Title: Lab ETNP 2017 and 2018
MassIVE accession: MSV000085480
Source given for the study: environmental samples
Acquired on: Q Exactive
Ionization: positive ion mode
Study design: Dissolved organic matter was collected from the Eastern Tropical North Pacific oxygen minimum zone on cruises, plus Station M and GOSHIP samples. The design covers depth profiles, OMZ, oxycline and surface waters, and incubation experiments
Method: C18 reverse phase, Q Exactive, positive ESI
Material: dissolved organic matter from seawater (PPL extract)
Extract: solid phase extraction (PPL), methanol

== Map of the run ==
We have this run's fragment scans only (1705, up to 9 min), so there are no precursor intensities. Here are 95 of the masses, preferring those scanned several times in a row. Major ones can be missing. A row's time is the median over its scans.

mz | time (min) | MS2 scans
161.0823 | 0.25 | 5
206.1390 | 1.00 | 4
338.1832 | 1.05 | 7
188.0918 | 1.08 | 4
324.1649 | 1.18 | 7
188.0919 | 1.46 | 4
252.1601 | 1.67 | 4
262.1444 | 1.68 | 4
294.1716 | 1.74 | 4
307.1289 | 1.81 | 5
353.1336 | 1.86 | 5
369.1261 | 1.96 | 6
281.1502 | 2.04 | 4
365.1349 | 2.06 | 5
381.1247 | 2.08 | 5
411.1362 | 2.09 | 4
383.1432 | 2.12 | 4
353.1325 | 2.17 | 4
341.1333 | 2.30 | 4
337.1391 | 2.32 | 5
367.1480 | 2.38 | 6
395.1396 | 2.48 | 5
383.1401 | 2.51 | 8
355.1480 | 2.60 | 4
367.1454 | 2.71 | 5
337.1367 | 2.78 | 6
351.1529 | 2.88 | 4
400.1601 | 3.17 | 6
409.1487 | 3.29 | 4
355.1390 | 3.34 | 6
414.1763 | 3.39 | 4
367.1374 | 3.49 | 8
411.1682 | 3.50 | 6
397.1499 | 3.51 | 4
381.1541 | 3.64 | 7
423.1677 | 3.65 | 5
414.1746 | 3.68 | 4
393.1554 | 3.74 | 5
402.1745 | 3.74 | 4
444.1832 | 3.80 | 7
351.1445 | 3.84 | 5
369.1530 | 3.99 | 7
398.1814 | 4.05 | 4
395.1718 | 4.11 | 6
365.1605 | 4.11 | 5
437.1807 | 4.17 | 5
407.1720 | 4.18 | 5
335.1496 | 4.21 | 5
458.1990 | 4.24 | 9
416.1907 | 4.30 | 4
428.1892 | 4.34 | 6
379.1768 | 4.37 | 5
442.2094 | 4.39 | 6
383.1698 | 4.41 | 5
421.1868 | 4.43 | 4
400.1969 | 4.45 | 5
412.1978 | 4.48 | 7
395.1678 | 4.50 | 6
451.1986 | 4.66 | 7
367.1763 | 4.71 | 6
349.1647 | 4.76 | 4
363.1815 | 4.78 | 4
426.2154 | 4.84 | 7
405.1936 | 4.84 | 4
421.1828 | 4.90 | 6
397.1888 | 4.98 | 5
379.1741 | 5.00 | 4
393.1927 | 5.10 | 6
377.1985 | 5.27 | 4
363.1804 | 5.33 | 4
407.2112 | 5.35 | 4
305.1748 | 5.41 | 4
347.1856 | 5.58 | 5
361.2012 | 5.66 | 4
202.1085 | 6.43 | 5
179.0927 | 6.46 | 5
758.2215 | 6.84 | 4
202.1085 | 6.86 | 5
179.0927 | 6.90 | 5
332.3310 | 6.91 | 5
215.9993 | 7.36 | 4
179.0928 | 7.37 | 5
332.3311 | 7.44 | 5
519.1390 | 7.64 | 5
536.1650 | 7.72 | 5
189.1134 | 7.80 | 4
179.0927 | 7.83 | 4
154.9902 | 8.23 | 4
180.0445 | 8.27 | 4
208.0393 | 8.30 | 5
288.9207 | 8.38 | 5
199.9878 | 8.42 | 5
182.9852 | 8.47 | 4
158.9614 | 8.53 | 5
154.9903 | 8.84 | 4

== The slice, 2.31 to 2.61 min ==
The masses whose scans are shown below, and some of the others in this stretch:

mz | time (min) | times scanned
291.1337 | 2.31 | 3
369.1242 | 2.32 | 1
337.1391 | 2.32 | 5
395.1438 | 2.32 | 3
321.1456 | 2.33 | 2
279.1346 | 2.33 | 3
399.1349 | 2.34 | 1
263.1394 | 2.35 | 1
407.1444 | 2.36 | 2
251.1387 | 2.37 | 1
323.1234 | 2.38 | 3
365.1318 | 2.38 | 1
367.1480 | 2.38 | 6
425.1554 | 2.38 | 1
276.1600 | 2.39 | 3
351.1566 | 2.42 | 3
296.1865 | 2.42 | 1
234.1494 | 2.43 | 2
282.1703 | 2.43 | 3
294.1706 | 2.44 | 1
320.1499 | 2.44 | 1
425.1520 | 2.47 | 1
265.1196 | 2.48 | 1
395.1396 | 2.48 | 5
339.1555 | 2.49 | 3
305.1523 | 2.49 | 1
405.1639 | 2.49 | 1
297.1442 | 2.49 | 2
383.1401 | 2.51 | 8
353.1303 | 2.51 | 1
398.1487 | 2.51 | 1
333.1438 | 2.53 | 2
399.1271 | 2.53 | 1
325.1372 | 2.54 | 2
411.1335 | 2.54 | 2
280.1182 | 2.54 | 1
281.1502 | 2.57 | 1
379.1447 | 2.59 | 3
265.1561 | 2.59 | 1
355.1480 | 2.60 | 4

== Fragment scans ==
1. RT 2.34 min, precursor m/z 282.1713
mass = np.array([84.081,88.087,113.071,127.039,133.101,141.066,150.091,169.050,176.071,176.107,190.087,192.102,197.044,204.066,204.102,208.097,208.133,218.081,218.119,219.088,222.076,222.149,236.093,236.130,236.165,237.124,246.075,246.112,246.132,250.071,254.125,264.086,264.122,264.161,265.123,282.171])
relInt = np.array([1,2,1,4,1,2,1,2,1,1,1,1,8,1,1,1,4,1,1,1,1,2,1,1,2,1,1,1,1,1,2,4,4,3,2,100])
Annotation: C15H24NO4+; most likely C15H23NO4 as [M+H]+. No structure assigned.

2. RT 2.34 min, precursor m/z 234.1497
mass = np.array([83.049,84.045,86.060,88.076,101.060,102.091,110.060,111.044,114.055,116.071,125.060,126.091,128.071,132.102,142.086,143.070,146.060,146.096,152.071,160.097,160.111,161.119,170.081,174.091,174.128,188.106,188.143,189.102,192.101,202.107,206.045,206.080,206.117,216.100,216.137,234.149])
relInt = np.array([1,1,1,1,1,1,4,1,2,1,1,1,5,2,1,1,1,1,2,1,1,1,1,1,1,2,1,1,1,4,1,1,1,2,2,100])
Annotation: The ion is C14H20NO2+.
Fragment ions:
- 83.049 C5H7O+
- 84.045 C4H6NO+
- 86.060 C4H8NO+
- 88.076 C4H10NO+
- 101.060 C5H9O2+
- 102.091 C5H12NO+
- 110.060 C6H8NO+
- 111.044 C6H7O2+
- 114.055 C5H8NO2+
- 116.071 C5H10NO2+
- 125.060 C7H9O2+
- 126.091 C7H12NO+
- 128.071 C6H10NO2+
- 132.102 C6H14NO2+
- 142.086 C7H12NO2+ (loss of C7H8)
- 146.060 C9H8NO+ (loss of C5H12O)
- 146.096 C10H12N+ (loss of C4H8O2)
- 152.071 C8H10NO2+ (loss of C6H10)
- 161.119 C11H15N+•
- 174.091 C11H12NO+ (loss of C3H8O)
- 174.128 C12H16N+ (loss of C2H4O2)
- 188.106 C12H14NO+ (loss of C2H6O)
- 188.143 C13H18N+ (loss of CH2O2)
- 192.101 C11H14NO2+ (loss of C3H6)
- 206.117 C12H16NO2+ (loss of C2H4)
- 234.149 C14H20NO2+ (precursor)

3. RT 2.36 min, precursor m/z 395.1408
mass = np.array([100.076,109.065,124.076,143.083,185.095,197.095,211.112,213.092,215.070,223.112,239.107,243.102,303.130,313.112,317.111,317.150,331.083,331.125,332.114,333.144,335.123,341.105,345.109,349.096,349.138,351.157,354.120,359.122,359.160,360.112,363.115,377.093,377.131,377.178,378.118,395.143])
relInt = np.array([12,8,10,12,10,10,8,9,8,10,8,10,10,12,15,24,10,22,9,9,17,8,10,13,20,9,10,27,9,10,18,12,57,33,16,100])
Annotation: Precursor loses H2O to 377.131, CH4O to 363.115, CH2O2 + H2O to 331.125. By mass alone: 124.076 C7H10NO+, 109.065 C7H9O+, 100.076 C5H10NO+. No formula scored well. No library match.

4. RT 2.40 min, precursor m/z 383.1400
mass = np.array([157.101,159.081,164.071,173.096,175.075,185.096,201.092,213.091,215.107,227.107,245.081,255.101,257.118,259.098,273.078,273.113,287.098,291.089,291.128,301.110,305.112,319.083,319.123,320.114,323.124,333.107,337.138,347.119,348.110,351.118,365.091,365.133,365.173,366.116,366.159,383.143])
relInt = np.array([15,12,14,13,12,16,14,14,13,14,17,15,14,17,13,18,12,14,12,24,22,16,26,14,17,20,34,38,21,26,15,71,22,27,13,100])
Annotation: Probably not a sample metabolite as such: calcium adduct ion, CaC12H29N3O6S+.

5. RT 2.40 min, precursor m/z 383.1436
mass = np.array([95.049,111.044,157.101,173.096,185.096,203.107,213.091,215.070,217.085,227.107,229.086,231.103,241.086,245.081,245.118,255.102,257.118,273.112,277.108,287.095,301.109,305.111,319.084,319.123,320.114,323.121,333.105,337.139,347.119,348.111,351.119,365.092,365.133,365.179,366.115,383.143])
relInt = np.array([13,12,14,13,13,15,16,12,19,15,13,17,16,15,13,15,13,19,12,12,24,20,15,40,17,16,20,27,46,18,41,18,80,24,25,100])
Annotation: Precursor loses H2O to 365.133, CH2O2 to 337.139. By mass alone: 157.101 C12H13+, 111.044 C6H7O2+, 95.049 C6H7O+. No formula scored well. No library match.

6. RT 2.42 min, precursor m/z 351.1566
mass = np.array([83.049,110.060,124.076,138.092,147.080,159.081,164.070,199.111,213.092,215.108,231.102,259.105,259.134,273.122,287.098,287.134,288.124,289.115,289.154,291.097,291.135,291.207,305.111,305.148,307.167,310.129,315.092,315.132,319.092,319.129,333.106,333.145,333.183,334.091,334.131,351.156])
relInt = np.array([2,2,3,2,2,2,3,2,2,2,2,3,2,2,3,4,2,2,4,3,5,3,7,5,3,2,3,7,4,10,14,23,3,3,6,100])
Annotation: Tentative composition C17H23N2O6+.
Fragment ions:
- 83.049 C5H7O+
- 110.060 C6H8NO+
- 124.076 C7H10NO+
- 138.092 C8H12NO+
- 147.080 C10H11O+
- 159.081 C11H11O+
- 164.070 C9H10NO2+
- 213.092 C14H13O2+
- 215.108 C14H15O2+
- 231.102 C14H15O3+
- 259.105 C11H17NO6+•
- 273.122 C15H17N2O3+ (loss of C2H6O3)
- 288.124 C16H18NO4+ (loss of CH5NO2)
- 289.154 C16H21N2O3+ (loss of CH2O3)
- 291.097 C14H15N2O5+ (loss of C3H8O)
- 291.135 C15H19N2O4+ (loss of C2H4O2)
- 307.167 C16H23N2O4+ (loss of CO2)
- 310.129 C15H20NO6+ (loss of C2H3N)
- 319.129 C16H19N2O5+ (loss of CH4O)
- 333.145 C17H21N2O5+ (loss of H2O)
- 351.156 C17H23N2O6+ (precursor)

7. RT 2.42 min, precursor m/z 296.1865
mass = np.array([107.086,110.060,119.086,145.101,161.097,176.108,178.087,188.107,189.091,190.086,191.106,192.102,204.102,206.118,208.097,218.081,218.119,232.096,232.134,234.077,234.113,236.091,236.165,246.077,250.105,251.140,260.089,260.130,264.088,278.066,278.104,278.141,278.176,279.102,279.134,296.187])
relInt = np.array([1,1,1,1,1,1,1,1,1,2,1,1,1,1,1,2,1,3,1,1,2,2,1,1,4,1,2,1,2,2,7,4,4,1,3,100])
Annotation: Tentative composition C16H26NO4+.

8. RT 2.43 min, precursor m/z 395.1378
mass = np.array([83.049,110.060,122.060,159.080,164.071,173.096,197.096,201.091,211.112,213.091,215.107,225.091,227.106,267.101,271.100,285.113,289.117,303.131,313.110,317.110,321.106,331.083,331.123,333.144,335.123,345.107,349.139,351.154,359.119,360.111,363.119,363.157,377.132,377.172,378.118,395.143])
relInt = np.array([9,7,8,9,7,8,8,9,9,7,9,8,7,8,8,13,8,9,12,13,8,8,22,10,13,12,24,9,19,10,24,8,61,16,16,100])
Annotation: Precursor loses CH2O2 + H2O to 331.123. By mass alone: 122.060 C7H8NO+, 110.060 C6H8NO+, 83.049 C5H7O+. No formula scored well. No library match.

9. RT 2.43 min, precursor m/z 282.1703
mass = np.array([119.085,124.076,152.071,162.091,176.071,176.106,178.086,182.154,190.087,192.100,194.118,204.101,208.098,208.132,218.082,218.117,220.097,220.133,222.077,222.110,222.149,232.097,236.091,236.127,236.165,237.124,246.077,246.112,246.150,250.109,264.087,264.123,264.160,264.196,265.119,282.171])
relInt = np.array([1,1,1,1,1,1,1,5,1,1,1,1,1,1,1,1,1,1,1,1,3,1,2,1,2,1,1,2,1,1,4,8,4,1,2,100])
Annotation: C15H24NO4+; most likely C15H23NO4 as [M+H]+. No structure assigned.

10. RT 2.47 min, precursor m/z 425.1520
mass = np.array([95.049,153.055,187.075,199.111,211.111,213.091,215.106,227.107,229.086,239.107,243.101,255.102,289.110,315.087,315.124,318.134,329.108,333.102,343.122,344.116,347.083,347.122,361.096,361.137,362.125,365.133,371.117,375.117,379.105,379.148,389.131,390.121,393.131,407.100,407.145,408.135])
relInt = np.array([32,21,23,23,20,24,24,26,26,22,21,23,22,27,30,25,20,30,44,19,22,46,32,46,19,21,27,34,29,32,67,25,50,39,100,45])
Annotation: Precursor loses 2 H2O to 389.131. By mass alone: 153.055 C8H9O3+, 95.049 C6H7O+. No formula scored well. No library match.

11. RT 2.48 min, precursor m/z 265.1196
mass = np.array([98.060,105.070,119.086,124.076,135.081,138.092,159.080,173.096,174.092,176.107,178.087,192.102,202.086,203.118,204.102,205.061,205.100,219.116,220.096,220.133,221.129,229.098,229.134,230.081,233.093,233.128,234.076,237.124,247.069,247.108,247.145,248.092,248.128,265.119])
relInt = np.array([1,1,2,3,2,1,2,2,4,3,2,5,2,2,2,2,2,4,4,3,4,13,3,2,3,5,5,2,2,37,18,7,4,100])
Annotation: Tentative composition C13H17N2O4+.
Fragment ions:
- 98.060 C5H8NO+
- 105.070 C8H9+
- 119.086 C9H11+
- 124.076 C7H10NO+
- 135.081 C9H11O+
- 138.092 C8H12NO+
- 159.080 C11H11O+
- 173.096 C12H13O+ (loss of CH4N2O3)
- 174.092 C11H12NO+ (loss of C2H5NO3)
- 176.107 C11H14NO+ (loss of C2H3NO3)
- 178.087 C10H12NO2+ (loss of C3H5NO2)
- 192.102 C11H14NO2+ (loss of C2H3NO2)
- 202.086 C12H12NO2+ (loss of CH5NO2)
- 203.118 C12H15N2O+ (loss of CH2O3)
- 204.102 C12H14NO2+ (loss of CH3NO2)
- 205.061 C10H9N2O3+ (loss of C3H8O)
- 221.129 C12H17N2O2+ (loss of CO2)
- 229.098 C13H13N2O2+ (loss of 2 H2O)
- 230.081 C13H12NO3+ (loss of H2O + NH3)
- 233.093 C12H13N2O3+ (loss of CH4O)
- 234.076 C12H12NO4+ (loss of CH5N)
- 237.124 C12H17N2O3+ (loss of CO)
- 247.108 C13H15N2O3+ (loss of H2O)
- 248.092 C13H14NO4+ (loss of NH3)
- 265.119 C13H17N2O4+ (precursor)

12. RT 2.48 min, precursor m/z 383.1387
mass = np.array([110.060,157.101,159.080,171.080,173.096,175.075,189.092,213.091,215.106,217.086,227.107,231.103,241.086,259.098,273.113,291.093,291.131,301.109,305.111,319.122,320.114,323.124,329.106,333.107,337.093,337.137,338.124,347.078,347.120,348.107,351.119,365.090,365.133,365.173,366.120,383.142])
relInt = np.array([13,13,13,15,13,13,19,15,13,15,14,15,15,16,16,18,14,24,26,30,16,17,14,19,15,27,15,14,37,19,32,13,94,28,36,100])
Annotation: Probably not a sample metabolite as such: calcium adduct ion, CaC12H29N3O6S+.

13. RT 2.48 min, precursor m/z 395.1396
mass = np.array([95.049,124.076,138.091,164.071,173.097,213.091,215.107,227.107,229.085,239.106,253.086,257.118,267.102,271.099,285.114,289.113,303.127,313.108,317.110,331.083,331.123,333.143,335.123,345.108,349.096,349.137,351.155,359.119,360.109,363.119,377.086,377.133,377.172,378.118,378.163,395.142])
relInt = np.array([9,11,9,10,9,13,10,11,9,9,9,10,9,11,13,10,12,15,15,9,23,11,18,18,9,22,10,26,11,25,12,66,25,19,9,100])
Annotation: Probably not a sample metabolite as such: calcium adduct ion, CaC13H29N3O6S+.

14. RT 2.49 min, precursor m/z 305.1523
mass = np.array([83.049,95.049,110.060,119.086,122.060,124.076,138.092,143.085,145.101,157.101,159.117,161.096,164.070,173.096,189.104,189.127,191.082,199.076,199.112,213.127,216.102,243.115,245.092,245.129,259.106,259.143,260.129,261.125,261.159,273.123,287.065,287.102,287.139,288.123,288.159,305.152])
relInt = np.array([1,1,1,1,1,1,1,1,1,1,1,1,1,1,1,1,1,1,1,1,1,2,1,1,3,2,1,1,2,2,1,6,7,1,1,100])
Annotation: By mass alone: 159.117 C12H15+, 157.101 C12H13+, 145.101 C11H13+, 143.085 C11H11+, 138.092 C8H12NO+, 124.076 C7H10NO+, 119.086 C9H11+, 110.060 C6H8NO+, 95.049 C6H7O+, 83.049 C5H7O+. No formula scored well. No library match.

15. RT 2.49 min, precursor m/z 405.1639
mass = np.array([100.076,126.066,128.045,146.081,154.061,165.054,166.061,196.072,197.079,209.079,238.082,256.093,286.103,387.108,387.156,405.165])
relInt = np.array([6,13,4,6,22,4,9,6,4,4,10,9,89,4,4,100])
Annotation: By mass alone: 154.061 C6H8N3O2+, 146.081 C6H12NO3+, 126.066 C5H8N3O+, 100.076 C5H10NO+. No formula scored well. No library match.

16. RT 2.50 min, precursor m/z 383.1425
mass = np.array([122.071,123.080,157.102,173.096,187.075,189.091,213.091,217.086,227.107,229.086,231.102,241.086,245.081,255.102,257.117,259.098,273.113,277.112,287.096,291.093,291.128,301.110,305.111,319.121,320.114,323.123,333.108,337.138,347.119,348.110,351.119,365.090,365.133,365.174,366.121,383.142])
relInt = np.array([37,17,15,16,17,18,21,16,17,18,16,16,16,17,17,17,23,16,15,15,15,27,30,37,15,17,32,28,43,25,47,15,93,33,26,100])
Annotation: Precursor loses H2O to 365.133, CH2O2 to 337.138. By mass alone: 157.102 C12H13+, 122.071 C6H8N3+. No formula scored well. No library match.

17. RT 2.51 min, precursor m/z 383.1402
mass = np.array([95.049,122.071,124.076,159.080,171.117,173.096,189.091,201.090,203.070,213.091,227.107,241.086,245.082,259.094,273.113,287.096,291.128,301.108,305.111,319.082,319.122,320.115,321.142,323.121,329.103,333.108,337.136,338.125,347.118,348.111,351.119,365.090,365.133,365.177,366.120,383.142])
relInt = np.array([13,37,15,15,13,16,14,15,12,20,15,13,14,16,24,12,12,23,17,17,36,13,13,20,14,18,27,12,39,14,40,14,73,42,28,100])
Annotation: Probably not a sample metabolite as such: calcium adduct ion, CaC12H29N3O6S+. This scan alone may not settle the call.

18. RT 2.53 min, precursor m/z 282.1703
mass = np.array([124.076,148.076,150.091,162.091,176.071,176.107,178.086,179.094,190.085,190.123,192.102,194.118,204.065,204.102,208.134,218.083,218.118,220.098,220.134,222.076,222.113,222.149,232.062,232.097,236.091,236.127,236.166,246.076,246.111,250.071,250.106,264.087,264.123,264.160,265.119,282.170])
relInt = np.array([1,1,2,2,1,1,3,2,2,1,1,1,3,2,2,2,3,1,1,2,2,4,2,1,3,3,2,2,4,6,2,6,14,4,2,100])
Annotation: Tentative composition C15H24NO4+.

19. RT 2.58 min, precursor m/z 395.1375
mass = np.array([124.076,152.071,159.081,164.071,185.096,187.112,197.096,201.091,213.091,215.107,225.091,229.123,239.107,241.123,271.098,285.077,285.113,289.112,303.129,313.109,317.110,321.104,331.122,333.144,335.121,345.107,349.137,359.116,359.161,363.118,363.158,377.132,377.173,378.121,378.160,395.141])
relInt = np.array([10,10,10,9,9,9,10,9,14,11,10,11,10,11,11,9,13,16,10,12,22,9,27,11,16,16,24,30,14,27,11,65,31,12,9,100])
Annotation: Probably not a sample metabolite as such: calcium adduct ion, CaC13H29N3O6S+.

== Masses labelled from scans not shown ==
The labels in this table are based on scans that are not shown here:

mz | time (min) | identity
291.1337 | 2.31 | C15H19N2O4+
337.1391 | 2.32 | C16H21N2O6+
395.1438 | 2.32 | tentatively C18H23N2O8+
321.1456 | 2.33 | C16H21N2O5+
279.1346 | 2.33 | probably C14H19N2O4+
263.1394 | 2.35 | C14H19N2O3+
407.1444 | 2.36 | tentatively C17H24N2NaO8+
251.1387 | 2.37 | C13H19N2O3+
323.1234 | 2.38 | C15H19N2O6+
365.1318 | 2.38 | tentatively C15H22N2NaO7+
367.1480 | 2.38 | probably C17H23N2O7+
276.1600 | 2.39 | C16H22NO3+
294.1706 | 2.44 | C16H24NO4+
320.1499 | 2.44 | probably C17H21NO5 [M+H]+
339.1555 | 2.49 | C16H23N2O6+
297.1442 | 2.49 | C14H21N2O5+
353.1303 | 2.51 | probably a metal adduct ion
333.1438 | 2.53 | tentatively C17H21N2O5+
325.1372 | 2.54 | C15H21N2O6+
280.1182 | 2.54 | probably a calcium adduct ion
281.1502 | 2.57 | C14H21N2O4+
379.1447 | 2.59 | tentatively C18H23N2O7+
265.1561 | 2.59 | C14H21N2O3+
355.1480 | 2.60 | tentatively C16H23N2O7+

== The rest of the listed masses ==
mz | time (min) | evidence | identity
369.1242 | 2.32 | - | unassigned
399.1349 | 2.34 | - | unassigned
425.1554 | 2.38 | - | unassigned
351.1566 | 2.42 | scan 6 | tentatively C17H23N2O6+
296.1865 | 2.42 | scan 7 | tentatively C16H26NO4+
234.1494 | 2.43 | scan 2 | C14H20NO2+
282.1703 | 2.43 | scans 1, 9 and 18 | probably C15H23NO4 [M+H]+
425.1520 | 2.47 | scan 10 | unassigned
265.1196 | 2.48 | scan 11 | tentatively C13H17N2O4+
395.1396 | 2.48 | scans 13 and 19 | probably a calcium adduct ion
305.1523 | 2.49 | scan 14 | unassigned
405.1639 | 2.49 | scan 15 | unassigned
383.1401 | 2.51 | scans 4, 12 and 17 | probably a calcium adduct ion
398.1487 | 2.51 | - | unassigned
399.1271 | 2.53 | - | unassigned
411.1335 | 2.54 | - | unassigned